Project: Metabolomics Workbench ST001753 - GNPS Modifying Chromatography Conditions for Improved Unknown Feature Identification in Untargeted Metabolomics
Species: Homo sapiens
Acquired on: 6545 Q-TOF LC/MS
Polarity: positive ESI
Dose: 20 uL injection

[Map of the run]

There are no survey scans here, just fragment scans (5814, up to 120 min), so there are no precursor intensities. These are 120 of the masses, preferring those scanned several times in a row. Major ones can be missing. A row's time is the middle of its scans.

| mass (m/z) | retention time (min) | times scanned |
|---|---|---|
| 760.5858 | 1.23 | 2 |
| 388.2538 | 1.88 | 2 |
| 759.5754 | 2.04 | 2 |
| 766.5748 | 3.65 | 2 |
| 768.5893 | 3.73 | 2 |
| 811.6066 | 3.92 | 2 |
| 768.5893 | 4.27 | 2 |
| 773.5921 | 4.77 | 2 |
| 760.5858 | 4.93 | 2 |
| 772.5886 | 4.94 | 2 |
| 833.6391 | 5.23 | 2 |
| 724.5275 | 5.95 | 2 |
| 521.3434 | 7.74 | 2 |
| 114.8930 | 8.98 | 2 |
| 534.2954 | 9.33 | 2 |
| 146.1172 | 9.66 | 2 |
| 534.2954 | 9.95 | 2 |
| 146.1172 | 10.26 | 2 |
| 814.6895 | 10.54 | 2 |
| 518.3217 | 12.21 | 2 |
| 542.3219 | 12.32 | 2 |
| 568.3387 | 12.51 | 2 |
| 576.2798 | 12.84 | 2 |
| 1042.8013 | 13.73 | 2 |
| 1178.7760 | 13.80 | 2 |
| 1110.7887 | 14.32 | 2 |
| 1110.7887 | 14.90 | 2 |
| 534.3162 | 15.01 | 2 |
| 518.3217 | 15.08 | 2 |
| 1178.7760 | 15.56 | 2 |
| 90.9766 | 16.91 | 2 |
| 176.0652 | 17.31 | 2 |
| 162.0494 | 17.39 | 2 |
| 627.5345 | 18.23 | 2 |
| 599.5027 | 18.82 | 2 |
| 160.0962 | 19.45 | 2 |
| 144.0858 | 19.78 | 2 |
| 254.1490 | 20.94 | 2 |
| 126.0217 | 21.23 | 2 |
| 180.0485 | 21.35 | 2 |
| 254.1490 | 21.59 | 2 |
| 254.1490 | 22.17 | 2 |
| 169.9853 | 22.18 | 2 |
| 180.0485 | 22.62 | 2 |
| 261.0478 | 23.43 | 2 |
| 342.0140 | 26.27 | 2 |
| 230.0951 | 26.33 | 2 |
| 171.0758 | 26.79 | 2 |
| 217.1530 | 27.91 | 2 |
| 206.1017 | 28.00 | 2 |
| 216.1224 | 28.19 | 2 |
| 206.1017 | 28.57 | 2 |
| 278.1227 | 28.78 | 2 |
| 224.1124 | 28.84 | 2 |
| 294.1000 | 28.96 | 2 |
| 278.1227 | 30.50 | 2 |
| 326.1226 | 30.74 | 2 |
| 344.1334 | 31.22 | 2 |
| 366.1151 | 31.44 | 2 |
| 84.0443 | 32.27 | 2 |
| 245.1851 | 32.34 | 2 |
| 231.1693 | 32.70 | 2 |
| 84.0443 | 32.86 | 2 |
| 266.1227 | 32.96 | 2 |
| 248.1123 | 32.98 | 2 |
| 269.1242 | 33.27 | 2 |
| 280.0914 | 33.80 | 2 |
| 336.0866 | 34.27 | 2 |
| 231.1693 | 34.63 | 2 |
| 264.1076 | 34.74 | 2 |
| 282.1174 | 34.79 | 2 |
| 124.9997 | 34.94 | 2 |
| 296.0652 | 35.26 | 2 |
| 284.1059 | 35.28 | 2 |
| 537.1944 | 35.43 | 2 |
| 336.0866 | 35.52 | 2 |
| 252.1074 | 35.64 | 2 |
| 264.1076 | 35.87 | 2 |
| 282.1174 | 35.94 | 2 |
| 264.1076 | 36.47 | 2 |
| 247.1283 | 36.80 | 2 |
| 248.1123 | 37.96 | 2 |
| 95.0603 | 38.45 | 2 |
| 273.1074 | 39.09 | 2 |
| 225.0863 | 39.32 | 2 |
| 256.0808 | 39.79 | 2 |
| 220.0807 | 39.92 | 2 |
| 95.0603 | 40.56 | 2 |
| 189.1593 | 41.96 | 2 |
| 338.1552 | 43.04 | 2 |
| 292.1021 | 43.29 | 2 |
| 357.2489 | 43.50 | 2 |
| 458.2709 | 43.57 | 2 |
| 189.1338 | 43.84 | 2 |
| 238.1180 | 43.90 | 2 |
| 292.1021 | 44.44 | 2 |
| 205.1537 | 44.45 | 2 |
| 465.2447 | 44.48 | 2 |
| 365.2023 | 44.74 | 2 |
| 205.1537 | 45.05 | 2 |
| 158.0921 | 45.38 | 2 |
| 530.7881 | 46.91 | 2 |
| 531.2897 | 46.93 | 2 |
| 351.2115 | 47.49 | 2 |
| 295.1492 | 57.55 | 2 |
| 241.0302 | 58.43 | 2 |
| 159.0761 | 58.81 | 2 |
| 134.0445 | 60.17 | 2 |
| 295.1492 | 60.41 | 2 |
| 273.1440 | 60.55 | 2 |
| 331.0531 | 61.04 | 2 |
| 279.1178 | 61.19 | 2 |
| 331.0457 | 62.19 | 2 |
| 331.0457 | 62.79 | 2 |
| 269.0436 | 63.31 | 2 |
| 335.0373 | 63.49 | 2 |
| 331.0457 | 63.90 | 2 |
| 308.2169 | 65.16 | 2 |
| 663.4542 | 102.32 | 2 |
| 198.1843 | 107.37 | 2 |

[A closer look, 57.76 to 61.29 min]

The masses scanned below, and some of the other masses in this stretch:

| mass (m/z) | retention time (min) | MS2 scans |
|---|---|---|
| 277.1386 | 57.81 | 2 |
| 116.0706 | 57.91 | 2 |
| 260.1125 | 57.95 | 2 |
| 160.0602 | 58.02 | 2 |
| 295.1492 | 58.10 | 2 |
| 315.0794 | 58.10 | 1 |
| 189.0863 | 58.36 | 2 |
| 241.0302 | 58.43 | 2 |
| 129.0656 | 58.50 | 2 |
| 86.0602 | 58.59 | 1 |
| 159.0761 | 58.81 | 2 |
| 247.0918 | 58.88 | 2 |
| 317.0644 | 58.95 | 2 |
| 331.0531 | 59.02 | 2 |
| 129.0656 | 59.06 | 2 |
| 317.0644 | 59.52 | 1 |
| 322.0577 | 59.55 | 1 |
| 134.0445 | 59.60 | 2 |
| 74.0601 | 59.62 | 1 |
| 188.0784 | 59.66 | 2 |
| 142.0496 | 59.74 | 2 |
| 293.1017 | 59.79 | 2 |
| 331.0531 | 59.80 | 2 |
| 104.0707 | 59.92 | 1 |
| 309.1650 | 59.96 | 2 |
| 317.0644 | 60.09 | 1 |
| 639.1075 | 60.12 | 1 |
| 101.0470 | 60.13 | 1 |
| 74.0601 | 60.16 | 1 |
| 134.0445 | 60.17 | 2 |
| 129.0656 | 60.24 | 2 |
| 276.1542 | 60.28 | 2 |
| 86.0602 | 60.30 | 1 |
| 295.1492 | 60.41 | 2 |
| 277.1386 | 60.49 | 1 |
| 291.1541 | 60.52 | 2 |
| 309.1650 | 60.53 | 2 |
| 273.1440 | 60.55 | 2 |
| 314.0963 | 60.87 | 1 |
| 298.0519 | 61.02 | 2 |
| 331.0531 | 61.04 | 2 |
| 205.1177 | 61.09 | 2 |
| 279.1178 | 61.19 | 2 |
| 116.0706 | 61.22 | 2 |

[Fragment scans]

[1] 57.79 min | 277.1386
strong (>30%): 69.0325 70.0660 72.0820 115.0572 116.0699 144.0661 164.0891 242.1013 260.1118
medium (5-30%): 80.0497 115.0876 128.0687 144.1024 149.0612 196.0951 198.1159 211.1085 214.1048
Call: Peaks explained: 242.1013 C11H16NO5+, 144.0661 C6H10NO3+, 116.0699 C5H10NO2+. Ion formula C11H21N2O6+; adduct and structure open. Estimated probability 0.96.

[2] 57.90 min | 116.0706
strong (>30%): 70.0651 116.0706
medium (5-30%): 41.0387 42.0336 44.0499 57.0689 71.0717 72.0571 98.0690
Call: Assigned ions: 70.0651 C4H8N+, 44.0499 C2H6N+. Best structure, with high confidence: Proline, O=C(O)C1CCCN1 (C5H9NO2, [M+H]+). Estimated probability 0.97. Likely class: Carboxylic acids and derivatives.
Possible structures for C5H9NO2 [M+H]+ (probability): 97% Proline, O=C(O)C1CCCN1; 3% other

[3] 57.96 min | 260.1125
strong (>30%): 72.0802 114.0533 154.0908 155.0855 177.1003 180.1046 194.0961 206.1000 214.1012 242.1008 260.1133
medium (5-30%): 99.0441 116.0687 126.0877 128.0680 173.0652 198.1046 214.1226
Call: Peaks explained: 242.1008 C11H16NO5+, 72.0802 C4H10N+. Best ion formula, uncertain: C11H18NO6+.

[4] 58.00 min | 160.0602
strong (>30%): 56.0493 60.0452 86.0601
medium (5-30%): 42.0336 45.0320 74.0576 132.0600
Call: Assigned ions: 60.0452 C2H6NO+, 56.0493 C3H6N+. Ion formula C6H10NO4+; adduct and structure open. Estimated probability 0.99. Likely class: Carboxylic acids and derivatives.

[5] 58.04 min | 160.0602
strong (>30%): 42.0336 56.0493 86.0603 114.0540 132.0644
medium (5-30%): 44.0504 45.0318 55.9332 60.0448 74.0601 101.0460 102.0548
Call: Fragment formulas: 86.0603 C4H8NO+, 56.0493 C3H6N+. Ion formula C6H10NO4+; adduct and structure open. Estimated probability 0.99. Likely class: Carboxylic acids and derivatives.

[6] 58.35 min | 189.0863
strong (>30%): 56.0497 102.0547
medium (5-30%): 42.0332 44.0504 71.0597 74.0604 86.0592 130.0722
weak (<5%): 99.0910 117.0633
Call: Fragments: 102.0547 C4H8NO2+, 86.0592 C4H8NO+, 74.0604 C3H8NO+, 71.0597 C3H7N2+, 56.0497 C3H6N+, 44.0504 C2H6N+. Best ion formula, uncertain: C7H13N2O4+. Estimated probability 0.84. Likely class: Carboxylic acids and derivatives. Possibly formed in the source.

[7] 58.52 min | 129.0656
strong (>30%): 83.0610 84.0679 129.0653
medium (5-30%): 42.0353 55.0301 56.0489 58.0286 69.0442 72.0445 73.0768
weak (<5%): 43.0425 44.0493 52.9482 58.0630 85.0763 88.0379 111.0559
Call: Peaks explained: 83.0610 C4H7N2+, 56.0489 C3H6N+. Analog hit: 1-Imidazoleacetic acid | O=C(O)Cn1ccnc1 | [M+H]+ | delta +2.0157 | +H2. So [M+H]+ of C5H8N2O2. Probably two more hydrogens (a reduced form); the site is not known. The formula is firmer than the structure.

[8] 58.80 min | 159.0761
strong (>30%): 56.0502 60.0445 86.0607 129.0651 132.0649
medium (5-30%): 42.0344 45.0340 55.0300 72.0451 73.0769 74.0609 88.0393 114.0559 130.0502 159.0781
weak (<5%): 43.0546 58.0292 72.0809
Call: Assigned ions: 129.0651 C5H9N2O2+, 56.0502 C3H6N+. Ion C6H11N2O3+, likely [M+H]+ of C6H10N2O3; structure open. Estimated probability 0.86.

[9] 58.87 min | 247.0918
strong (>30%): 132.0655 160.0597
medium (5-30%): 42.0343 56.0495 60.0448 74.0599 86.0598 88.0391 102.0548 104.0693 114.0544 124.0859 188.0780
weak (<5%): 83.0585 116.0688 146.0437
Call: Assigned product ions: 160.0597 C6H10NO4+, 132.0655 C5H10NO3+, 114.0544 C5H8NO2+, 86.0598 C4H8NO+. Level 3: related to the [M+H]+ ion of EDTA, O=C(O)CN(CCN(CC(=O)O)CC(=O)O)CC(=O)O, with -CH2O2 (-46.0055 Da). Formula C9H14N2O6, [M+H]+. The formula is firmer than the structure.

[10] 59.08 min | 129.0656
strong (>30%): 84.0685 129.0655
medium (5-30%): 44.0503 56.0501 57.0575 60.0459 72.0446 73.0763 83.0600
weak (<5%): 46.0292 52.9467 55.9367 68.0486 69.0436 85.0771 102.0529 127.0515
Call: Assigned product ions: 83.0600 C4H7N2+, 73.0763 C3H9N2+. Ion C5H9N2O2+, likely [M+H]+ of C5H8N2O2; structure open. Estimated probability 0.95. Likely class: Carboxylic acids and derivatives.
Possible structures for C5H8N2O2 [M+H]+ (probability): 13% 2-(4,5-dihydroimidazol-1-yl)acetic acid, O=C(O)CN1C=NCC1 (in silico); 5% 1,2,3,6-tetrahydropyrazine-5-carboxylic acid, O=C(O)C1=NCCNC1; 4% 3-methyl-4,5-dihydroimidazole-4-carboxylic acid, CN1C=NCC1C(=O)O; 4% 1-methyl-4,5-dihydroimidazole-4-carboxylic acid, CN1C=NC(C(=O)O)C1; 74% other

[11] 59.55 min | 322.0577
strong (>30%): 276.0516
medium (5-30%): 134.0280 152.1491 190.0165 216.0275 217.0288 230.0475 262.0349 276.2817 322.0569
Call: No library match. Tentative formulas, best first: C9H19NNaO6P2+, score 0.13. Mass differences fit CH2O2 to 276.0516.

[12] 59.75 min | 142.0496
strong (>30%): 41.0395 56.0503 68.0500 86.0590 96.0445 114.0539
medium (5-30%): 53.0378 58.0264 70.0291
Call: Peaks explained: 96.0445 C5H6NO+, 56.0503 C3H6N+, 41.0395 C3H5+. Ion C6H8NO3+, likely [M+H]+ of C6H7NO3; structure open. Estimated probability 0.87.

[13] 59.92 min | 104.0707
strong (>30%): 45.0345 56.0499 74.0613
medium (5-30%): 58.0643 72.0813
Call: Ion C4H10NO2+, likely [M+H]+ of C4H9NO2; structure open. Estimated probability 0.84.

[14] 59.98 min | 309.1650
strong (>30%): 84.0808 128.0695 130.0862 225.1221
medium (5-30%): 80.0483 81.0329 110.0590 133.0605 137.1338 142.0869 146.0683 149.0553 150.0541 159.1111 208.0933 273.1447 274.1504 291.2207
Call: Assigned ions: 225.1221 C11H17N2O3+, 130.0862 C6H12NO2+, 128.0695 C6H10NO2+, 84.0808 C5H10N+. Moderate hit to fructosyl-lysine, NC(CCCCNCC(=O)C(O)C(O)C(O)CO)C(=O)O; C12H24N2O7 as [M+H]+. The formula is firmer than the structure. Belongs to Organic acids and derivatives / Carboxylic acids and derivatives.

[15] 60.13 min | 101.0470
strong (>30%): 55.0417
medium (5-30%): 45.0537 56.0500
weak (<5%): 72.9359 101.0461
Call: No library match. Formula: undetermined. Mass differences fit CH2O2 to 55.0417. By mass alone: 56.0500 C3H6N+.

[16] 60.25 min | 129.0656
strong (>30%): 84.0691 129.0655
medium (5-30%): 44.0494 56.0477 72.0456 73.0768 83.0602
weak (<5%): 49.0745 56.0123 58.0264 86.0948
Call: Fragments: 73.0768 C3H9N2+, 44.0494 C2H6N+. Ion C5H9N2O2+, likely [M+H]+ of C5H8N2O2; structure open. Estimated probability 0.96. Likely class: Carboxylic acids and derivatives.
Possible structures for C5H8N2O2 [M+H]+ (probability): 13% 2-(4,5-dihydroimidazol-1-yl)acetic acid, O=C(O)CN1C=NCC1 (in silico); 5% 1,2,3,6-tetrahydropyrazine-5-carboxylic acid, O=C(O)C1=NCCNC1; 4% 3-methyl-4,5-dihydroimidazole-4-carboxylic acid, CN1C=NCC1C(=O)O; 4% 1-methyl-4,5-dihydroimidazole-4-carboxylic acid, CN1C=NC(C(=O)O)C1; 74% other

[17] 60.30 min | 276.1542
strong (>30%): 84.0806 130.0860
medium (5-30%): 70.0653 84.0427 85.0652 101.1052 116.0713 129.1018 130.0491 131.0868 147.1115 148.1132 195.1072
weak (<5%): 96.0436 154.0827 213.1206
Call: Fragment formulas: 130.0860 C6H12NO2+, 129.1018 C6H13N2O+, 84.0806 C5H10N+. [M+H]+ of C11H21N3O5; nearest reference NC(CCCCNC(=O)CCC(N)C(=O)O)C(=O)O, or a close isomer. Belongs to Organic acids and derivatives / Carboxylic acids and derivatives.

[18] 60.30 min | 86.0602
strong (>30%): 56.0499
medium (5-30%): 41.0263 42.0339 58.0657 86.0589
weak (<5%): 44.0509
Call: Fragment formulas: 58.0657 C3H8N+, 56.0499 C3H6N+, 42.0339 C2H4N+. Ion C4H8NO+, likely [M+H]+ of C4H7NO; structure open. Estimated probability 0.96.

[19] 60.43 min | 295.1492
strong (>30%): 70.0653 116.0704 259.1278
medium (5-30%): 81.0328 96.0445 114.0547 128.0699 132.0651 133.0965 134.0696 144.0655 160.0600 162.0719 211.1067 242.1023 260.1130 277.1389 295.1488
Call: Fragments: 259.1278 C11H19N2O5+, 211.1067 C10H15N2O3+, 132.0651 C5H10NO3+, 116.0704 C5H10NO2+, 114.0547 C5H8NO2+, 70.0653 C4H8N+. Ion C11H23N2O7+, likely [M+H]+ of C11H22N2O7; structure open. Estimated probability 0.98. Likely class: Carboxylic acids and derivatives.
Possible structures for C11H22N2O7 [M+H]+ (probability): 15% NCCCC(NCC(=O)C(O)C(O)C(O)CO)C(=O)O; 12% NC(CCCNCC(=O)C(O)C(O)C(O)CO)C(=O)O (in silico); 4% NC(CCCNCC1(O)OCC(O)C(O)C1O)C(=O)O; 69% other

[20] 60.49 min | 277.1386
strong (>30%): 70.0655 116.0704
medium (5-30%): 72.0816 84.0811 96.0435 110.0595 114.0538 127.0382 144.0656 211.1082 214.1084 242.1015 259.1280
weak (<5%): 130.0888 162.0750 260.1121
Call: Elutes with scan 19, and together they fit one molecule, C11H22N2O7, as [M+H]+ there and [M+H-H2O]+ here. The ion is then C11H21N2O6+.
Possible structures for C11H22N2O7 [M+H-H2O]+ (probability): 13% NC(CCCNCC(=O)C(O)C(O)C(O)CO)C(=O)O (in silico); 9% NC(CCCNCC1(O)OCC(O)C(O)C1O)C(=O)O; 4% NC(CCCNCC1(O)OC(CO)C(O)C1O)C(=O)O (in silico); 4% NCCCC(NCC(=O)C(O)C(O)C(O)CO)C(=O)O; 70% other

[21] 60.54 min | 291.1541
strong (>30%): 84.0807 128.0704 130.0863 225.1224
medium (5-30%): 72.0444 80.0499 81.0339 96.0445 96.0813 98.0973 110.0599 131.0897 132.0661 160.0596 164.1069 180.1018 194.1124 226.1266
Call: Peaks explained: 225.1224 C11H17N2O3+, 130.0863 C6H12NO2+, 128.0704 C6H10NO2+, 84.0807 C5H10N+. Ion formula C12H23N2O6+; adduct and structure open. Estimated probability 1.00.

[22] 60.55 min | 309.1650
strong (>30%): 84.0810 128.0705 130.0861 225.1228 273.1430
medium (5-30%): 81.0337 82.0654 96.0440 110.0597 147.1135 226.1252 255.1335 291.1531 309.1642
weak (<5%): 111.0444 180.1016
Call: Fragment formulas: 225.1228 C11H17N2O3+, 130.0861 C6H12NO2+, 128.0705 C6H10NO2+, 84.0810 C5H10N+. [M+H]+, C12H24N2O7, NC(CCCCNCC(=O)C(O)C(O)C(O)CO)C(=O)O, fructosyl-lysine [level 2]. Class: Organic acids and derivatives / Carboxylic acids and derivatives.

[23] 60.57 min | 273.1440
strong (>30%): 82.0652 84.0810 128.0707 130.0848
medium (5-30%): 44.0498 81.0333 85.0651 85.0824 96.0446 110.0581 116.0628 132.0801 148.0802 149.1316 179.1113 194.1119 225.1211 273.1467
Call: Assigned product ions: 132.0801 C9H10N+, 128.0707 C6H10NO2+, 96.0446 C5H6NO+, 84.0810 C5H10N+, 82.0652 C5H8N+, 81.0333 C5H5O+. Ion formula C12H21N2O5+; adduct and structure open. Estimated probability 0.99. Likely class: Carboxylic acids and derivatives.

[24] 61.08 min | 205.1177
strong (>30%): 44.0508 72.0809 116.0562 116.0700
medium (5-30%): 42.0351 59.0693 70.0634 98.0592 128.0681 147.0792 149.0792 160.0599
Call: Ion C8H17N2O4+, likely [M+H]+ of C8H16N2O4; structure open. The call may need more than this one scan. Estimated probability 0.70.

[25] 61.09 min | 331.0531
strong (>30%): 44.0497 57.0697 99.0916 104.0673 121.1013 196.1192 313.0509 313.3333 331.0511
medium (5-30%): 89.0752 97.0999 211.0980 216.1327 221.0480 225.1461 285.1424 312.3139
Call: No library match. Formula: undetermined. By mass alone: 121.1013 C9H13+, 99.0916 C5H11N2+, 57.0697 C4H9+, 44.0497 C2H6N+.

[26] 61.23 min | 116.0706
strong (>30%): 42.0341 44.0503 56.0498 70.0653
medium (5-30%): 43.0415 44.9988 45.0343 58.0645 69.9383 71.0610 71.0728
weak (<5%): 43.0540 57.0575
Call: Peaks explained: 70.0653 C4H8N+, 44.0503 C2H6N+. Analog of Dimethylglycine (CN(C)CC(=O)O); mass difference +12.0000, +C. Ion C5H10NO2+, neutral C5H9NO2. The link is tentative.

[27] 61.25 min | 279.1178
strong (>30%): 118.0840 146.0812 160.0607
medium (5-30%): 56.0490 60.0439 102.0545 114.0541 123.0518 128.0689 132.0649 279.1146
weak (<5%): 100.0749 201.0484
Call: Peaks explained: 160.0607 C6H10NO4+, 146.0812 C6H12NO3+. Likely Hydroxyethylethylenediaminetriacetic acid, O=C(O)CN(CCO)CCN(CC(=O)O)CC(=O)O (C10H18N2O7, [M+H]+). Estimated probability 0.79. Likely class: Carboxylic acids and derivatives.
Possible structures for C10H18N2O7 [M+H]+ (probability): 79% Hydroxyethylethylenediaminetriacetic acid, O=C(O)CN(CCO)CCN(CC(=O)O)CC(=O)O; 21% other

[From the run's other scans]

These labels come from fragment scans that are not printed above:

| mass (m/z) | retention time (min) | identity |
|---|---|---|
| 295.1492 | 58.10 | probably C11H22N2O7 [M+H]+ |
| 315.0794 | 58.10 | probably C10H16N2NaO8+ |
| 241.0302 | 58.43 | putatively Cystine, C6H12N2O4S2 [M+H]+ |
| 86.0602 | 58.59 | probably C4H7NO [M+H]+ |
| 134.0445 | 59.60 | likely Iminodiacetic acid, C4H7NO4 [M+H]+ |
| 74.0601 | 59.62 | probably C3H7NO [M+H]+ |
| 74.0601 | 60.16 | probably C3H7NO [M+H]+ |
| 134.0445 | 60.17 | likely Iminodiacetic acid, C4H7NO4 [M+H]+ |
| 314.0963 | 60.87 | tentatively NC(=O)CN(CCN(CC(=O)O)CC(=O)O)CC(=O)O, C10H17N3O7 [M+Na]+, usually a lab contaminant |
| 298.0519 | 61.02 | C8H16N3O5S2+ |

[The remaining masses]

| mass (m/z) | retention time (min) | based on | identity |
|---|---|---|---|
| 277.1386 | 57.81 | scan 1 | C11H21N2O6+ |
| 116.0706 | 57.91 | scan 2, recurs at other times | Proline, C5H9NO2 [M+H]+ (perhaps background, or a peak's tail) |
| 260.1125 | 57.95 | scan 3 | tentatively C11H18NO6+ |
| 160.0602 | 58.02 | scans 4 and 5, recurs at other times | C6H10NO4+ (perhaps background, or a peak's tail) |
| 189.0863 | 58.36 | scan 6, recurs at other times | tentatively C7H13N2O4+ (perhaps background, or a peak's tail) |
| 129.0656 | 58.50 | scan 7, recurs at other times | probably C5H8N2O2 [M+H]+ (perhaps background, or a peak's tail) |
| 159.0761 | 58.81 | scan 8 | probably C6H10N2O3 [M+H]+ |
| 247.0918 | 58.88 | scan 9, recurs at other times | probably C9H14N2O6 [M+H]+ (perhaps background, or a peak's tail) |
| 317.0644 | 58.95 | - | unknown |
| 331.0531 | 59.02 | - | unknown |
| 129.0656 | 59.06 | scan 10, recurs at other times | probably C5H8N2O2 [M+H]+ (perhaps background, or a peak's tail) |
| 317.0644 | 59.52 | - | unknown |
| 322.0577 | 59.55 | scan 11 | unknown |
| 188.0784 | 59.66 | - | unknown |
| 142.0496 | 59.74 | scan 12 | probably C6H7NO3 [M+H]+ |
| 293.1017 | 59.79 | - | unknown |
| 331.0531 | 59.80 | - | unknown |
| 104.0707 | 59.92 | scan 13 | probably C4H9NO2 [M+H]+ |
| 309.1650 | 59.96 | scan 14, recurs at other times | tentatively fructosyl-lysine or an isomer, C12H24N2O7 [M+H]+ (perhaps background, or a peak's tail) |
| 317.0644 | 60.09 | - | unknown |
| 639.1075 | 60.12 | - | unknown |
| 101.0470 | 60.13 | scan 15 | unknown |
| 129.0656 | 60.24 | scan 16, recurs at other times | probably C5H8N2O2 [M+H]+ (perhaps background, or a peak's tail) |
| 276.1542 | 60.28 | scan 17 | tentatively NC(CCCCNC(=O)CCC(N)C(=O)O)C(=O)O or an isomer, C11H21N3O5 [M+H]+ |
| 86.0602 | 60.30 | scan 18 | probably C4H7NO [M+H]+ |
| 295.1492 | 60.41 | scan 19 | probably C11H22N2O7 [M+H]+ |
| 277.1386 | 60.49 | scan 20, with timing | probably [M+H-H2O]+ of the molecule that gives 295.1492 (C11H22N2O7) |
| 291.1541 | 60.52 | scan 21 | C12H23N2O6+ |
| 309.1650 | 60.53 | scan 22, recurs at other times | putatively fructosyl-lysine, C12H24N2O7 [M+H]+ (perhaps background, or a peak's tail) |
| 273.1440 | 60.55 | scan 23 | C12H21N2O5+ |
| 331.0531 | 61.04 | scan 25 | unknown |
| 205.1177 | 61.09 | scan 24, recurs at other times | probably C8H16N2O4 [M+H]+ (perhaps background, or a peak's tail) |
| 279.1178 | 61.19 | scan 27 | likely Hydroxyethylethylenediaminetriacetic acid, C10H18N2O7 [M+H]+, usually a lab contaminant |
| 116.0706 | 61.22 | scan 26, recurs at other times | C5H10NO2+ (perhaps background, or a peak's tail) |

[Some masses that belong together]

- At 60.41 min, 2 masses probably come from one molecule, C11H22N2O7: 295.1492 [M+H]+ and 277.1386 [M+H-H2O]+.